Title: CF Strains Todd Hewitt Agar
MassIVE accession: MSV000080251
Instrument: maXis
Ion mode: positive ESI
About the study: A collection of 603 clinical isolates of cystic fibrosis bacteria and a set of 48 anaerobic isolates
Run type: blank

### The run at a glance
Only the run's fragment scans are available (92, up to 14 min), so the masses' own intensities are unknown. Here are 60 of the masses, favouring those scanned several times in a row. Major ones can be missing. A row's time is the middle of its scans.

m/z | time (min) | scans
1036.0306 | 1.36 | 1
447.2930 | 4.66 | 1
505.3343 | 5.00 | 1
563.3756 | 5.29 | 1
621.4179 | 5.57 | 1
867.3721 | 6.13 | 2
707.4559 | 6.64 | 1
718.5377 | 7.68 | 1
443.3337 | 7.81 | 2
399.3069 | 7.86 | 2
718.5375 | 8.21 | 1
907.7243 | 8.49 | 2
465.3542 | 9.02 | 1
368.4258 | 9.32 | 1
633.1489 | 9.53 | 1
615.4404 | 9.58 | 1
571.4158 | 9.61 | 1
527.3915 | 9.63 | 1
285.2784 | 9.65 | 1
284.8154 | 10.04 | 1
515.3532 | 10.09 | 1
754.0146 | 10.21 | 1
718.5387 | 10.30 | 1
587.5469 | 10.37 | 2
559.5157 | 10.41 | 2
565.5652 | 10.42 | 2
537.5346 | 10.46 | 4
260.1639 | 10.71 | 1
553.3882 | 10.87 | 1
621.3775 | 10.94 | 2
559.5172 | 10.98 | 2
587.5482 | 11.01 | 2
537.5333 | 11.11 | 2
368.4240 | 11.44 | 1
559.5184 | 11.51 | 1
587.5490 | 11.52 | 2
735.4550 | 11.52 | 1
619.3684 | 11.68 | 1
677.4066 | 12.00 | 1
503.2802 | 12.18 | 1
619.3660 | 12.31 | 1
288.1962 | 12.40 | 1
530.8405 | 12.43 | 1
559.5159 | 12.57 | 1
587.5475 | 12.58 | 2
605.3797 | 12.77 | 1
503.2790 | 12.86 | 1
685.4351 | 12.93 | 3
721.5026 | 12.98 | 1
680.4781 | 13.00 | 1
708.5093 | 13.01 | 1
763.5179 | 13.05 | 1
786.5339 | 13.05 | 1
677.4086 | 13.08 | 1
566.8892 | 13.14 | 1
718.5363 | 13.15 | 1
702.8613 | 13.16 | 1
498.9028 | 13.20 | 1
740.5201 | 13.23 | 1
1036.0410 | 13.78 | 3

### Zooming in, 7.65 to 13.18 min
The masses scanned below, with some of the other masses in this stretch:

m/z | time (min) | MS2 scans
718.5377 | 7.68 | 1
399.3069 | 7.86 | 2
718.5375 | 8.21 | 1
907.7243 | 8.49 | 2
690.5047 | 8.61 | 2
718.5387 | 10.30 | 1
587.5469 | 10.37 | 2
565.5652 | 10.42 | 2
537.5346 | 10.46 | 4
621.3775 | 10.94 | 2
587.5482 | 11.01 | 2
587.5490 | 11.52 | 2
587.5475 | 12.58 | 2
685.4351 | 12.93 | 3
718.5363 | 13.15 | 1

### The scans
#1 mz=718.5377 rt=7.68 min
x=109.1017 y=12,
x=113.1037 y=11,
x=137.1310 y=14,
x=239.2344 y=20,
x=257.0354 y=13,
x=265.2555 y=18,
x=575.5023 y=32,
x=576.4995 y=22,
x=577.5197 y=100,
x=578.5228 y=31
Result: Level 3: PE 34:1 | C39H76NO8P | [M+H]+. Only the total of carbons and double bonds is known.
Peak formulas, by exact mass: 577.5197 C37H69O4+ | 576.4995 C36H66NO4+ | 575.5023 C37H67O4+ | 239.2344 C16H31O+ | 137.1310 C10H17+ | 109.1017 C8H13+

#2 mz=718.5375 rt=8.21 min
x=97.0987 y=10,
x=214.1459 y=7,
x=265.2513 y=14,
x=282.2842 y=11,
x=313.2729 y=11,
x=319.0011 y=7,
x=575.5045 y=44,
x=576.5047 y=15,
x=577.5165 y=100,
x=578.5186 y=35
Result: Level 3: PE 34:1 | C39H76NO8P | [M+H]+.
Peak formulas, by exact mass: 577.5165 C37H69O4+ | 576.5047 C33H71NO4P+ | 575.5045 C37H67O4+ | 313.2729 C19H37O3+ | 265.2513 C18H33O+

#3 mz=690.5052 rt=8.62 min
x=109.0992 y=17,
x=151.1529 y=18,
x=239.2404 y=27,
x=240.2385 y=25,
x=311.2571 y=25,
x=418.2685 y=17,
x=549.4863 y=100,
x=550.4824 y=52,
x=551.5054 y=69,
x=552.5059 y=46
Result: Level 3: PE 32:1 | C37H72NO8P | [M+H]+. Only the total of carbons and double bonds is known.
Peak formulas, by exact mass: 551.5054 C35H67O4+ | 550.4824 C34H64NO4+ | 549.4863 C35H65O4+ | 418.2685 C21H41NO5P+ | 311.2571 C19H35O3+

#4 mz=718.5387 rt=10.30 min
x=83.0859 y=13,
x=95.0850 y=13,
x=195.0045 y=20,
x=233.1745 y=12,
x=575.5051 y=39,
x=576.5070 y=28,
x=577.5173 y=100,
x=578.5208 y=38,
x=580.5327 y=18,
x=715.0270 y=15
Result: Level 3: PE 34:1 | C39H76NO8P | [M+H]+. Sum composition; the individual chains are not resolved.
Peak formulas, by exact mass: 577.5173 C37H69O4+ | 576.5070 C33H71NO4P+ | 575.5051 C37H67O4+ | 233.1745 C12H25O4+ | 195.0045 C5H8O6P+ | 95.0850 C7H11+ | 83.0859 C6H11+

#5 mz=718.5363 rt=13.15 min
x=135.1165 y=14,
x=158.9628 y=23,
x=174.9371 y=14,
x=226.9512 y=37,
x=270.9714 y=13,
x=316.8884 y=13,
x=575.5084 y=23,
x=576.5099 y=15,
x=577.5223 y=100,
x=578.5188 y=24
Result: Fragments are those of a phosphatidylethanolamine. Mass fits PE 34:1, C39H76NO8P, as [M+H]+. Sum composition; the individual chains are not resolved.
Peak formulas, by exact mass: 576.5099 C33H71NO4P+ | 135.1165 C10H15+

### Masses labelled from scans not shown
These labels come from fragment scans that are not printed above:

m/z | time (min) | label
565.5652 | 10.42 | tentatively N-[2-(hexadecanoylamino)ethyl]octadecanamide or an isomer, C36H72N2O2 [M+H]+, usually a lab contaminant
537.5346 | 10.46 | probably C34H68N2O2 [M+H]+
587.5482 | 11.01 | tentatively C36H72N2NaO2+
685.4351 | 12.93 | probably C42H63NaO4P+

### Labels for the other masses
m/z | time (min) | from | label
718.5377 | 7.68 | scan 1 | PE 34:1, C39H76NO8P [M+H]+
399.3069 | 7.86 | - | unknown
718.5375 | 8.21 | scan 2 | PE 34:1, C39H76NO8P [M+H]+
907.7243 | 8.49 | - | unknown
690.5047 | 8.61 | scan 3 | PE 32:1, C37H72NO8P [M+H]+
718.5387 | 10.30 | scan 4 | PE 34:1, C39H76NO8P [M+H]+
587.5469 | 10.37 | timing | probably [M+Na]+ of the molecule that gives 565.5652 (tentatively N-[2-(hexadecanoylamino)ethyl]octadecanamide or an isomer), usually a lab contaminant
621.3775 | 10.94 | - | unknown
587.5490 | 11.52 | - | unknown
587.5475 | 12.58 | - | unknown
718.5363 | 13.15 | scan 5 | PE 34:1, C39H76NO8P [M+H]+

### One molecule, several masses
- At 10.42 min, 2 masses probably come from one molecule, tentatively N-[2-(hexadecanoylamino)ethyl]octadecanamide or an isomer (C36H72N2O2), usually a lab contaminant: 565.5652 [M+H]+ and 587.5469 [M+Na]+.